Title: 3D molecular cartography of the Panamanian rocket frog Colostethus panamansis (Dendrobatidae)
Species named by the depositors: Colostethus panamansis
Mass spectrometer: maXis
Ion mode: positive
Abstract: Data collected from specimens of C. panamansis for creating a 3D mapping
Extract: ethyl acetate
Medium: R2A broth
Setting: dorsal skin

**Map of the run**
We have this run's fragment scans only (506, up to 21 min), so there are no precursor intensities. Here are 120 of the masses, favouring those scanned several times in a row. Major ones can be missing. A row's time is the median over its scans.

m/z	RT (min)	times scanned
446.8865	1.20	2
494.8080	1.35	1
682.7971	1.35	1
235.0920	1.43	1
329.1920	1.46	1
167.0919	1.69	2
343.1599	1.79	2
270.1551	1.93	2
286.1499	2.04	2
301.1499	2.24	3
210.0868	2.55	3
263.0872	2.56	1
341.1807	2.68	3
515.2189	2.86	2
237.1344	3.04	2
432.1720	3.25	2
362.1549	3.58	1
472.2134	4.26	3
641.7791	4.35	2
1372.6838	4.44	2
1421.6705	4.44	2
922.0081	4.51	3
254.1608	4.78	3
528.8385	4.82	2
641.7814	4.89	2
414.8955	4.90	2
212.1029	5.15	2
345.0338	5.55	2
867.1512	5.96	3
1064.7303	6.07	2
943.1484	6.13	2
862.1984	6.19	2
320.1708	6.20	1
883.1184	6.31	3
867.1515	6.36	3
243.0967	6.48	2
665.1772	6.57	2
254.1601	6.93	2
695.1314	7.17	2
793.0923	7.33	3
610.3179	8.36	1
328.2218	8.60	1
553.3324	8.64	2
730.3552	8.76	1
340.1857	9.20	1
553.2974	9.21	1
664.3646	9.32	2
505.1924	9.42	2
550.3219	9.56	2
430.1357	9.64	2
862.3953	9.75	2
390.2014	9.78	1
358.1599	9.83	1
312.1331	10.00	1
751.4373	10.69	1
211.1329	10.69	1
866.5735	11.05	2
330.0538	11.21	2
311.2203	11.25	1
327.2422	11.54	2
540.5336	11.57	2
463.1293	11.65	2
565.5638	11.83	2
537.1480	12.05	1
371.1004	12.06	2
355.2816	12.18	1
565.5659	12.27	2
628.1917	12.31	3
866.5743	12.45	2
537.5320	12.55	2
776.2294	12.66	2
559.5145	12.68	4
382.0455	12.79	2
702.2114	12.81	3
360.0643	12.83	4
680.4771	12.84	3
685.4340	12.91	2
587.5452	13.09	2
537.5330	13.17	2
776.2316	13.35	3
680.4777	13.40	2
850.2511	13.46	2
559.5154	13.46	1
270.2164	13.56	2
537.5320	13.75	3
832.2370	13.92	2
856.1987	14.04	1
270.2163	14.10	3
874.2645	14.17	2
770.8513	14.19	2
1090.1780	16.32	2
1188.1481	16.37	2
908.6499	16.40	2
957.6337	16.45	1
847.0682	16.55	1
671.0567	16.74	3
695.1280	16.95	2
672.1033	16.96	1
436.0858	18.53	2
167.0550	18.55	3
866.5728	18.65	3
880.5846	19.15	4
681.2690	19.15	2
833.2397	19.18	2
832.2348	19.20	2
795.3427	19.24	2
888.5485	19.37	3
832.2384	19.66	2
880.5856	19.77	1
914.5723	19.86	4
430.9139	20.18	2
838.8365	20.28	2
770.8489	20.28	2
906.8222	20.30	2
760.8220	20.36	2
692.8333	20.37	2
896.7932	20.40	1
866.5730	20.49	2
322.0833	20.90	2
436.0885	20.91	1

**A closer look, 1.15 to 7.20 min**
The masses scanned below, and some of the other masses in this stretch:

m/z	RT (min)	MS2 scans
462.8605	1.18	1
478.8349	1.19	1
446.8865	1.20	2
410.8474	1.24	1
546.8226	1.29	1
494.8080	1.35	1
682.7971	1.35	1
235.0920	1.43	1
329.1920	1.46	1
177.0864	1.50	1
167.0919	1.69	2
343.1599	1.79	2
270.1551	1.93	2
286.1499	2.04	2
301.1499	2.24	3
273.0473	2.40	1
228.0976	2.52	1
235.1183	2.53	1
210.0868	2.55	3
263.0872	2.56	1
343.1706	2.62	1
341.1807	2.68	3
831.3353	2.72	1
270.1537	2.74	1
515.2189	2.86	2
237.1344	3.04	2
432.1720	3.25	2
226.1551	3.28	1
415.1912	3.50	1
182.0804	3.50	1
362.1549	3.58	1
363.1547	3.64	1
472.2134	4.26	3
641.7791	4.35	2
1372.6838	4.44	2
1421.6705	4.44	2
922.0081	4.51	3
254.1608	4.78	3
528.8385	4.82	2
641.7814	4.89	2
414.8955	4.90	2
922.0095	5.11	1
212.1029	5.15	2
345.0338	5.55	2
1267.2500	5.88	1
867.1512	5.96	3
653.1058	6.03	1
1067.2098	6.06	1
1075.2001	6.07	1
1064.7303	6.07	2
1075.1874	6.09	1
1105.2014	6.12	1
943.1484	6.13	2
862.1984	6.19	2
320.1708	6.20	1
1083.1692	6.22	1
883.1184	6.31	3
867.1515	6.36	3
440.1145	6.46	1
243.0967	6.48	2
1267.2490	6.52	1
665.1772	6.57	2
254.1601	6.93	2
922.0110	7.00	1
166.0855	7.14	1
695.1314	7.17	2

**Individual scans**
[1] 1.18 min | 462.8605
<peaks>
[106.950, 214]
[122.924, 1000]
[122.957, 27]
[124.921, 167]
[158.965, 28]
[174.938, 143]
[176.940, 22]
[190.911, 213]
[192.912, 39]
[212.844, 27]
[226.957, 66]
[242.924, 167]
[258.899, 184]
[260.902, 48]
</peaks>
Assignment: Likely inorganic or metal-containing ion.

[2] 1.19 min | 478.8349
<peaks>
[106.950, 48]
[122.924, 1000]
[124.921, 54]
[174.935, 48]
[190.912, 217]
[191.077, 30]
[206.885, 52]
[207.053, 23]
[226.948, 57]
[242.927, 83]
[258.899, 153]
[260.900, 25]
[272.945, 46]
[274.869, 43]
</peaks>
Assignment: Likely inorganic or metal-containing ion.

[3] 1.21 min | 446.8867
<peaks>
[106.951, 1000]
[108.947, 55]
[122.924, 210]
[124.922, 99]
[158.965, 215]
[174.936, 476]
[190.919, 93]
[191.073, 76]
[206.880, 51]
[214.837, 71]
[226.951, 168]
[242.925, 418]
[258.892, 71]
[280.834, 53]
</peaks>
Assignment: Likely inorganic or metal-containing ion.

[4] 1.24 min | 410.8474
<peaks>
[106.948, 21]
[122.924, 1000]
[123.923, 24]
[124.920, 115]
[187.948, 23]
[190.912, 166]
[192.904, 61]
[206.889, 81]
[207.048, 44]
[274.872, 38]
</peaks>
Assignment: Likely inorganic or metal-containing ion.

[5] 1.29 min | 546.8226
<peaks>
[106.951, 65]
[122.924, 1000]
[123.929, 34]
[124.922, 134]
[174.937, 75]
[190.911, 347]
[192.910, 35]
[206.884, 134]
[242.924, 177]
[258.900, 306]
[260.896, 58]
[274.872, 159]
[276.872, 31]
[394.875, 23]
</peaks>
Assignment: Likely inorganic or metal-containing ion.

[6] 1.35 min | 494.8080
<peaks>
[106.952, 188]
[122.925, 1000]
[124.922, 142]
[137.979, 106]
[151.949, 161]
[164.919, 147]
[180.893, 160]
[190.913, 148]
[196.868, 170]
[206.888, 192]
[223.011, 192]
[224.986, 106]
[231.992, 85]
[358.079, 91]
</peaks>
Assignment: Likely inorganic or metal-containing ion. This scan alone may not settle the call.

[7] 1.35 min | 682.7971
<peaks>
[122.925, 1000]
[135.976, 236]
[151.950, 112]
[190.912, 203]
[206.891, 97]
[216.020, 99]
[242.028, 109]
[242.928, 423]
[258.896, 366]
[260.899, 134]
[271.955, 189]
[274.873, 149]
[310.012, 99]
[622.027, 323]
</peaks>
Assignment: Likely inorganic or metal-containing ion. This scan alone may not settle the call.

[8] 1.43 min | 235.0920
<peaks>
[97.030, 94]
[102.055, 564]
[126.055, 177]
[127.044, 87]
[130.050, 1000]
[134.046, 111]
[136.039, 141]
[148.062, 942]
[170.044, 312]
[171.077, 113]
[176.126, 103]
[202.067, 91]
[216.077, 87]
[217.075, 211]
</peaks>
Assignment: Tentative composition C8H15N2O6+.
Peaks: m/z 97.030 C5H5O2+ (loss of C3H10N2O4); m/z 102.055 C4H8NO2+ (loss of C4H7NO4); m/z 126.055 C6H8NO2+ (loss of C2H7NO4); m/z 130.050 C5H8NO3+ (loss of C3H7NO3); m/z 134.046 C4H8NO4+ (loss of C4H7NO2); m/z 136.039 C7H6NO2+; m/z 148.062 C5H10NO4+ (loss of C3H5NO2); m/z 170.044 C7H8NO4+; m/z 171.077 C7H11N2O3+ (loss of CH2O2 + H2O)

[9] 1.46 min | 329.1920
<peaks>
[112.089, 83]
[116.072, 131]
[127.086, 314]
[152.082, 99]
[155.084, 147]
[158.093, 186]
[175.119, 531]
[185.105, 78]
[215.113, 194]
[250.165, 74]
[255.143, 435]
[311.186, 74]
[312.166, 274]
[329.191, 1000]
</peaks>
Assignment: Likely H-Gly-Pro-Arg-OH, NCC(=O)N1CCCC1C(=O)NC(CCCN=C(N)N)C(=O)O or a close isomer (C13H24N6O4, [M+H]+). Likely class: Polypeptides.
Peaks: m/z 116.072 C5H10NO2+; m/z 127.086 C6H11N2O+; m/z 152.082 C7H10N3O+ (loss of C6H15N3O3); m/z 158.093 C6H12N3O2+ (loss of C7H13N3O2); m/z 175.119 C6H15N4O2+ (loss of C7H10N2O2); m/z 185.105 C7H13N4O2+ (loss of C6H12N2O2); m/z 215.113 C8H15N4O3+ (loss of C5H10N2O); m/z 250.165 C12H20N5O+ (loss of CH5NO3); m/z 255.143 C11H19N4O3+ (loss of C2H6N2O); m/z 311.186 C13H23N6O3+ (loss of H2O); m/z 312.166 C13H22N5O4+ (loss of NH3); m/z 329.191 C13H25N6O4+ (precursor)

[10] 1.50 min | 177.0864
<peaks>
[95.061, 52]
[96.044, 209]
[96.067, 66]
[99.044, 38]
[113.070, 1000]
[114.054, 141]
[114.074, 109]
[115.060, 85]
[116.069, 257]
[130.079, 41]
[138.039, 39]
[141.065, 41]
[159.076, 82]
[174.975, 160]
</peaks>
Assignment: Likely formula C6H12N2O4 ([M+H]+, ion C6H13N2O4+).
Peaks: m/z 95.061 C5H7N2+; m/z 96.044 C5H6NO+; m/z 113.070 C5H9N2O+ (loss of CH2O2 + H2O); m/z 114.054 C5H8NO2+ (loss of CH5NO2); m/z 116.069 C5H10NO2+ (loss of CH3NO2); m/z 141.065 C6H9N2O2+ (loss of 2 H2O); m/z 159.076 C6H11N2O3+ (loss of H2O)
Possible structures for C6H12N2O4 [M+H]+ (probability): Glycyl-dl-threonine, CC(O)C(NC(=O)CN)C(=O)O (0.06); NC1C(=O)C(O)C(O)C(N)C1O (in silico) (0.04); not listed (0.90)

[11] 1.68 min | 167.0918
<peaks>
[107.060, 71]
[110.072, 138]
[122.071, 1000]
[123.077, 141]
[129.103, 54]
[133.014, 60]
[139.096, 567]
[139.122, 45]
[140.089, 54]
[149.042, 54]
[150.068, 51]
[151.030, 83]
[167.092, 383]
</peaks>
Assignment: Formula candidates: C7H11N4O+, score 0.80. If right, neutral C7H10N4O, [M+H]+. Under C7H11N4O+: assigned ions: 139.096 C6H11N4+, 122.071 C6H8N3+, 110.072 C5H8N3+, 107.060 C6H7N2+. Neutral losses: CO to 139.096, CH3NO to 122.071.

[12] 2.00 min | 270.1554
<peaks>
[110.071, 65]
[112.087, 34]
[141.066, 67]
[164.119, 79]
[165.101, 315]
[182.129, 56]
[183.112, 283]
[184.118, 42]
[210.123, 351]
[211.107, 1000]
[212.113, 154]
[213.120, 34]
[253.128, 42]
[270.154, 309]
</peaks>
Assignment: Likely formula C11H19N5O3 ([M+H]+, ion C11H20N5O3+).
Peaks: m/z 110.071 C5H8N3+ (loss of C6H12N2O3); m/z 141.066 C6H9N2O2+ (loss of C5H11N3O); m/z 164.119 C9H14N3+ (loss of C2H6N2O3); m/z 165.101 C9H13N2O+ (loss of C2H7N3O2); m/z 182.129 C9H16N3O+ (loss of C2H4N2O2); m/z 183.112 C9H15N2O2+ (loss of C2H5N3O); m/z 210.123 C10H16N3O2+ (loss of CH4N2O); m/z 211.107 C10H15N2O3+ (loss of CH5N3); m/z 253.128 C11H17N4O3+ (loss of NH3); m/z 270.154 C11H20N5O3+ (precursor)

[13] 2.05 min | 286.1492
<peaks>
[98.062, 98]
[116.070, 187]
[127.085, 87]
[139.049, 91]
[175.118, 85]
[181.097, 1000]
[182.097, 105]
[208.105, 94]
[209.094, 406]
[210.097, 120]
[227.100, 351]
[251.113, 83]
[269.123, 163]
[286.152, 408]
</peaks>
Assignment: Tentative composition C11H20N5O4+.
Peaks: m/z 98.062 C5H8NO+ (loss of C6H12N4O3); m/z 116.070 C5H10NO2+ (loss of C6H10N4O2); m/z 139.049 C6H7N2O2+ (loss of C5H13N3O2); m/z 175.118 C6H15N4O2+ (loss of C5H5NO2); m/z 181.097 C9H13N2O2+ (loss of C2H7N3O2); m/z 208.105 C5H14N5O4+ (loss of C6H6); m/z 209.094 C10H13N2O3+ (loss of CH7N3O); m/z 251.113 C11H15N4O3+ (loss of H2O + NH3); m/z 269.123 C11H17N4O4+ (loss of NH3); m/z 286.152 C11H20N5O4+ (precursor)
Possible structures for C11H19N5O4 [M+H]+ (probability): NC(N)=NCCCC(NC(=O)C1CCC(=O)N1)C(=O)O (0.29); cyclo(L-arginyl-glutamyl), N=C(N)NCCCC1NC(=O)C(CCC(=O)O)NC1=O (0.04); not listed (0.67)

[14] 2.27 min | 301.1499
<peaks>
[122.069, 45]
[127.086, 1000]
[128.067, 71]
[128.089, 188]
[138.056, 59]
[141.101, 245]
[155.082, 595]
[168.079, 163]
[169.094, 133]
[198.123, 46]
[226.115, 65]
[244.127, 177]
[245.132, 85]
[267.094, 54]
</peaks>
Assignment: Tentative composition C12H21N4O5+.
Peaks: m/z 127.086 C6H11N2O+ (loss of C6H10N2O4); m/z 138.056 C7H8NO2+ (loss of C5H13N3O3); m/z 141.101 C7H13N2O+ (loss of C5H8N2O4); m/z 155.082 C7H11N2O2+ (loss of C5H10N2O3); m/z 198.123 C9H16N3O2+ (loss of C3H5NO3); m/z 244.127 C10H18N3O4+ (loss of C2H3NO)

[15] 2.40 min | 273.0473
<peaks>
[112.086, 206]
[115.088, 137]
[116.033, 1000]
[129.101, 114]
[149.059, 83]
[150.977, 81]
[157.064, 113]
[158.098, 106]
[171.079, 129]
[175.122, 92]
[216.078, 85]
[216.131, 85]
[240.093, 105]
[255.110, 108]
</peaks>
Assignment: Low-mass fragments fit 116.033 C4H6NO3+, 115.088 C5H11N2O+.

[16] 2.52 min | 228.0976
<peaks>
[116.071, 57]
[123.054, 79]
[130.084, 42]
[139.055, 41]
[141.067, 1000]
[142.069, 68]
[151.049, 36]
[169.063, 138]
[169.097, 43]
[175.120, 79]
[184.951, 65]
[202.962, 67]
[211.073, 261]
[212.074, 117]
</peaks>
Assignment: Tentative composition C9H14N3O4+.
Peaks: m/z 116.071 C5H10NO2+ (loss of C4H4N2O2); m/z 123.054 C6H7N2O+ (loss of C3H7NO3); m/z 141.067 C6H9N2O2+ (loss of C3H5NO2); m/z 169.097 C8H13N2O2+ (loss of CHNO2); m/z 211.073 C9H11N2O4+ (loss of NH3)

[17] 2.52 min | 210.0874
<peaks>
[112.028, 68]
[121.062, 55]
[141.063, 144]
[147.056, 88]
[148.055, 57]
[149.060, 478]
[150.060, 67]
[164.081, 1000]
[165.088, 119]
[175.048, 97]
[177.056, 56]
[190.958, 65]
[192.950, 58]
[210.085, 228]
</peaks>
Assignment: Likely formula C9H11N3O3 ([M+H]+, ion C9H12N3O3+).
Peaks: m/z 121.062 C3H9N2O3+ (loss of C6H3N); m/z 147.056 C8H7N2O+ (loss of CH5NO2); m/z 164.081 C8H10N3O+ (loss of CH2O2); m/z 175.048 C9H7N2O2+ (loss of H2O + NH3); m/z 210.085 C9H12N3O3+ (precursor)

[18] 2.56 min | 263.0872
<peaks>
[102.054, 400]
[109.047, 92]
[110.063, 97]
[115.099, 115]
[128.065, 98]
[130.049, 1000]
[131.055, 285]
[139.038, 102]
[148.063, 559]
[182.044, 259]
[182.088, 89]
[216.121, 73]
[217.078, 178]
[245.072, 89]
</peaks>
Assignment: Tentative composition C9H15N2O7+.
Peaks: m/z 102.054 C4H8NO2+ (loss of C5H7NO5); m/z 130.049 C5H8NO3+ (loss of C4H7NO4); m/z 139.038 C7H7O3+ (loss of C2H8N2O4); m/z 182.044 C8H8NO4+
Possible structures (probability): Asp-Glu, NC(CC(=O)O)C(=O)NC(CCC(=O)O)C(=O)O as [M+H]+ (0.18); beta-Asp-Glu, NC(CC(=O)NC(CCC(=O)O)C(=O)O)C(=O)O as [M+H]+ (0.09); 2-[[(Z)-3-carboxyprop-2-enoyl]amino]pentanedioic acid, O=C(O)C=CC(=O)NC(CCC(=O)O)C(=O)O as [M+NH4]+ (0.03); not listed (0.70)

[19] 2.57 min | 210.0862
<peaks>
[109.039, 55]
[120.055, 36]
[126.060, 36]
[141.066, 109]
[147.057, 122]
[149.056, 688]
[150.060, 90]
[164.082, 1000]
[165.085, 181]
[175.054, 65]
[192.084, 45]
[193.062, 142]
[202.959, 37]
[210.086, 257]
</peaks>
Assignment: Likely formula C9H11N3O3 ([M+H]+, ion C9H12N3O3+). This scan alone may not settle the call.
Peaks: m/z 109.039 C5H5N2O+ (loss of C4H7NO2); m/z 141.066 C6H9N2O2+ (loss of C3H3NO); m/z 147.057 C8H7N2O+ (loss of CH5NO2); m/z 164.082 C8H10N3O+ (loss of CH2O2); m/z 193.062 C9H9N2O3+ (loss of NH3); m/z 210.086 C9H12N3O3+ (precursor)

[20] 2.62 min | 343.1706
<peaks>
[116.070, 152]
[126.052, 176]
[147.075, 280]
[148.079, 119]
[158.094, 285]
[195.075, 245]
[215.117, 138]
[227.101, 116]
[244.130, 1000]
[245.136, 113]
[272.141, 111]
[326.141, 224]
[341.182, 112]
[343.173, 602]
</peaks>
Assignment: Low-mass fragments fit 147.075 C5H11N2O3+, 116.070 C5H10NO2+.

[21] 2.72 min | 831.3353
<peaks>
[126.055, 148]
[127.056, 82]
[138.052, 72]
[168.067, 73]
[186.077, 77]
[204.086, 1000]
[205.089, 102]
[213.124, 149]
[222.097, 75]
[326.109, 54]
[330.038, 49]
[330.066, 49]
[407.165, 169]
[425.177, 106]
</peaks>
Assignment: Tentative composition C32H55N4O21+.
Peaks: m/z 126.055 C6H8NO2+; m/z 127.056 C10H7+; m/z 168.067 C8H10NO3+; m/z 186.077 C8H12NO4+; m/z 204.086 C8H14NO5+; m/z 213.124 C10H17N2O3+; m/z 222.097 C8H16NO6+; m/z 326.109 C11H20NO10+
Possible structures for C32H54N4O21 [M+H]+ (probability): CC(=O)NC1C(OCC2OC(O)C(NC(C)=O)C(OC3OC(CO)C(O)C(O)C3NC(C)=O)C2OC2OC(CO)C(O)C(O)C2NC(C)=O)OC(CO)C(O)C1O (0.20); N,N',N'',N'''-tetraacetylchitotetraose, CC(=O)NC1C(O)OC(CO)C(OC2OC(CO)C(OC3OC(CO)C(OC4OC(CO)C(O)C(O)C4NC(C)=O)C(O)C3NC(C)=O)C(O)C2NC(C)=O)C1O (0.13); CC(=O)NC1C(O)OC(CO)C(OC2OC(COC3OC(CO)C(O)C(O)C3NC(C)=O)C(O)C(OC3OC(CO)C(O)C(O)C3NC(C)=O)C2NC(C)=O)C1O (0.07); not listed (0.60)

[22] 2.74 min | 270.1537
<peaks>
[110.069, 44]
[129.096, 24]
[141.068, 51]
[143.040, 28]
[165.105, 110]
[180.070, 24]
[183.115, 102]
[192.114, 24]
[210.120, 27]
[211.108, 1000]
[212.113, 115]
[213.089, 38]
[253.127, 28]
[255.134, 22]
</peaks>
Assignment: Tentative composition C11H20N5O3+. This scan alone may not settle the call.
Peaks: m/z 211.108 C10H15N2O3+ (loss of CH5N3)

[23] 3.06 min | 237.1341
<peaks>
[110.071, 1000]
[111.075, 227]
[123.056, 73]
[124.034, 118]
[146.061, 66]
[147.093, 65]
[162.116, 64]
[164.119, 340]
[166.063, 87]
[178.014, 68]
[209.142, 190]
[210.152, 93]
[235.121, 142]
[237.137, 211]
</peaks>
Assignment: Tentative composition C11H17N4O2+.
Peaks: m/z 110.071 C5H8N3+ (loss of C6H9NO2); m/z 123.056 C6H7N2O+ (loss of C5H10N2O); m/z 146.061 C9H8NO+ (loss of C2H9N3O); m/z 147.093 C9H11N2+ (loss of C2H6N2O2); m/z 164.119 C9H14N3+ (loss of C2H3NO2); m/z 209.142 C10H17N4O+ (loss of CO); m/z 237.137 C11H17N4O2+ (precursor)

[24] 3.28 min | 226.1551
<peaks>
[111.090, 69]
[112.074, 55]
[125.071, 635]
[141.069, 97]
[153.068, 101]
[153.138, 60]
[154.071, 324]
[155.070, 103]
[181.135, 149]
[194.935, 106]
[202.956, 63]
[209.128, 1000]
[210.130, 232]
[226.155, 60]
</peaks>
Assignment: Likely formula C11H19N3O2 ([M+H]+, ion C11H20N3O2+).
Peaks: m/z 111.090 C6H11N2+ (loss of C5H9NO2); m/z 112.074 C6H10NO+ (loss of C5H10N2O); m/z 125.071 C6H9N2O+ (loss of C5H11NO); m/z 153.138 C9H17N2+ (loss of C2H3NO2); m/z 181.135 C10H17N2O+ (loss of CH3NO); m/z 209.128 C11H17N2O2+ (loss of NH3); m/z 226.155 C11H20N3O2+ (precursor)
Possible structures for C11H19N3O2 [M+H]+ (probability): NCCCCC1NC(=O)C2CCCN2C1=O (0.39); not listed (0.61)

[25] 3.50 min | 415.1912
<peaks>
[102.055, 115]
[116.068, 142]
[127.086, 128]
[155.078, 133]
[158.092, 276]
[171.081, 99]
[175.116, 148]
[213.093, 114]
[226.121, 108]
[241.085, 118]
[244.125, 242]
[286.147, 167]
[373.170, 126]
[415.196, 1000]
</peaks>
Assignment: Neutral losses: C5H7NO3 to 286.147. Low-mass fragments fit 102.055 C4H8NO2+.

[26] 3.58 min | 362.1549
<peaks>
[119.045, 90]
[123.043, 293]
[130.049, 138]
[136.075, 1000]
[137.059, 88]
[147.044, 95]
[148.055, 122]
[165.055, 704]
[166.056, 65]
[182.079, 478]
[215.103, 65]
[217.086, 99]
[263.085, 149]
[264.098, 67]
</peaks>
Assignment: Formula candidates: C18H24N3O3S+, score 0.16.

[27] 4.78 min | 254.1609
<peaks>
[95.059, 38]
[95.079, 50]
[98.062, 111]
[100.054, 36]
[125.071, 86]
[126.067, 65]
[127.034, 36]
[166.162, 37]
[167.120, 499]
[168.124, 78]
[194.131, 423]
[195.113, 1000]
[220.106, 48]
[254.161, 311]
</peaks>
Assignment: Likely formula C11H19N5O2 ([M+H]+, ion C11H20N5O2+).
Peaks: m/z 98.062 C5H8NO+ (loss of C6H12N4O); m/z 125.071 C6H9N2O+ (loss of C5H11N3O); m/z 126.067 C5H8N3O+ (loss of C6H12N2O); m/z 167.120 C9H15N2O+ (loss of C2H5N3O); m/z 195.113 C10H15N2O2+ (loss of CH5N3); m/z 254.161 C11H20N5O2+ (precursor)
Possible structures for C11H19N5O2 [M+H]+ (probability): Verpacamide A, NC(N)=NCCCC1NC(=O)C2CCCN2C1=O (0.34); not listed (0.66)

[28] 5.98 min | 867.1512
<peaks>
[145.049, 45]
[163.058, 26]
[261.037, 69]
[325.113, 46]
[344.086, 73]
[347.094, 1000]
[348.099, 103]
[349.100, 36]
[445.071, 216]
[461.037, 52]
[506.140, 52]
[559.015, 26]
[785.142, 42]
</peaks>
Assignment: Tentative composition C24H46NaO28P2+.
Peaks: m/z 145.049 C6H9O4+
Possible structures for C12H23O14P [2M+Na]+ (probability): maltose 1-phosphate, O=P(O)(O)OC1OC(CO)C(OC2OC(CO)C(O)C(O)C2O)C(O)C1O (0.14); O=P(O)(O)OC1OC(CO)C(O)C(O)C1OC1OC(CO)C(O)C(O)C1O (0.08); O=P(O)(O)OC1OC(COC2OC(CO)C(O)C(O)C2O)C(O)C(O)C1O (0.04); not listed (0.74)

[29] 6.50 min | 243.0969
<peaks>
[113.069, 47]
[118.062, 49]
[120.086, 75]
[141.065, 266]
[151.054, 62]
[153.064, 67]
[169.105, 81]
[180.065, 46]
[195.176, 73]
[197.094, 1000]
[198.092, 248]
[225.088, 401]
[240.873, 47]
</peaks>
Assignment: Likely formula C10H14N2O5 ([M+H]+, ion C10H15N2O5+).
Peaks: m/z 113.069 C5H9N2O+ (loss of C5H6O4); m/z 141.065 C6H9N2O2+ (loss of C4H6O3); m/z 180.065 C9H10NO3+ (loss of CH5NO2); m/z 197.094 C9H13N2O3+ (loss of CH2O2); m/z 225.088 C10H13N2O4+ (loss of H2O)
Possible structures for C10H14N2O5 [M+H]+ (probability): O=C(O)CCC1NC(=O)C2CC(O)CN2C1=O (in silico) (0.13); O=C(O)C(O)CC1NC(=O)C2CCCN2C1=O (in silico) (0.03); not listed (0.84)

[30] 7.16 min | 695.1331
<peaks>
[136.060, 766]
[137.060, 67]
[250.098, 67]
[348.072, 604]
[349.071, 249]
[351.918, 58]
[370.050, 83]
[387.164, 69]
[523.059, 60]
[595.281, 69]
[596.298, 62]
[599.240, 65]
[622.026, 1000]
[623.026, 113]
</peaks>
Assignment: Tentative composition C20H29N10O14P2+.

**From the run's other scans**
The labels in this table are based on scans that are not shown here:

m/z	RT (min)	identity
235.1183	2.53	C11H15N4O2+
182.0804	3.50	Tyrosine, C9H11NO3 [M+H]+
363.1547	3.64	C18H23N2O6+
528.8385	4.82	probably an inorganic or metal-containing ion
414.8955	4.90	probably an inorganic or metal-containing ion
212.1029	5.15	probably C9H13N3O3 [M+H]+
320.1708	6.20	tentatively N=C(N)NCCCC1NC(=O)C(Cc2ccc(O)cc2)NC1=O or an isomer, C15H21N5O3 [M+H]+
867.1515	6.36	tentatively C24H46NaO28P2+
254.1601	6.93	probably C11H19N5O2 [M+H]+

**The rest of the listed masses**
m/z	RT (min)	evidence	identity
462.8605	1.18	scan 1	probably an inorganic or metal-containing ion
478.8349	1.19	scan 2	probably an inorganic or metal-containing ion
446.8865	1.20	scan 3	probably an inorganic or metal-containing ion
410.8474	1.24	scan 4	probably an inorganic or metal-containing ion
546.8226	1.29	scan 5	probably an inorganic or metal-containing ion
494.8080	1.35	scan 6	probably an inorganic or metal-containing ion
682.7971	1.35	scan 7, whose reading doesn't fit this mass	unknown
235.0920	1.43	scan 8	tentatively C8H15N2O6+
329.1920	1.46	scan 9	likely H-Gly-Pro-Arg-OH or an isomer, C13H24N6O4 [M+H]+
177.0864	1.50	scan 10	probably C6H12N2O4 [M+H]+
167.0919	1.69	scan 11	unknown
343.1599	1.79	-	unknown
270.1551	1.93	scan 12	probably C11H19N5O3 [M+H]+
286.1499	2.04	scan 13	tentatively C11H20N5O4+
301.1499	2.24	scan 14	tentatively C12H21N4O5+
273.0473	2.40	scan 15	unknown
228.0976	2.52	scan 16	tentatively C9H14N3O4+
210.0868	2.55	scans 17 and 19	probably C9H11N3O3 [M+H]+
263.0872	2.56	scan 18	tentatively C9H15N2O7+
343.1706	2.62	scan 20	unknown
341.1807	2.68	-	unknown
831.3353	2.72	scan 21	tentatively C32H55N4O21+
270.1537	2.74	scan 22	tentatively C11H20N5O3+
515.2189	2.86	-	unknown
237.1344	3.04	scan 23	tentatively C11H17N4O2+
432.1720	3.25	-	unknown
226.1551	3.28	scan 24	probably C11H19N3O2 [M+H]+
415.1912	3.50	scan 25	unknown
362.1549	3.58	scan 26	unknown
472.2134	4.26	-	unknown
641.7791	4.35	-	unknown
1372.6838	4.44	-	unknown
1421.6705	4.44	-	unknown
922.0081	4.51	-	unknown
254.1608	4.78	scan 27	probably C11H19N5O2 [M+H]+
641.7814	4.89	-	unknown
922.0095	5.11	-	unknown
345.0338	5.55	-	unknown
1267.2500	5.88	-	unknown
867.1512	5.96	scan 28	tentatively C24H46NaO28P2+
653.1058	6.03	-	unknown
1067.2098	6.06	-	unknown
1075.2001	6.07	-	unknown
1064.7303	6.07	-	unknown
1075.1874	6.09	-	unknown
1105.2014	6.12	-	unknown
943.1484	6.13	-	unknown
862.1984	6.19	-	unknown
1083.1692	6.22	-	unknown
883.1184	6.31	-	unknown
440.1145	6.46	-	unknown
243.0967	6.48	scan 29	probably C10H14N2O5 [M+H]+
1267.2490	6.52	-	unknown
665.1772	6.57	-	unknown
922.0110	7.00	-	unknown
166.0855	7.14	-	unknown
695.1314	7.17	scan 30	tentatively C20H29N10O14P2+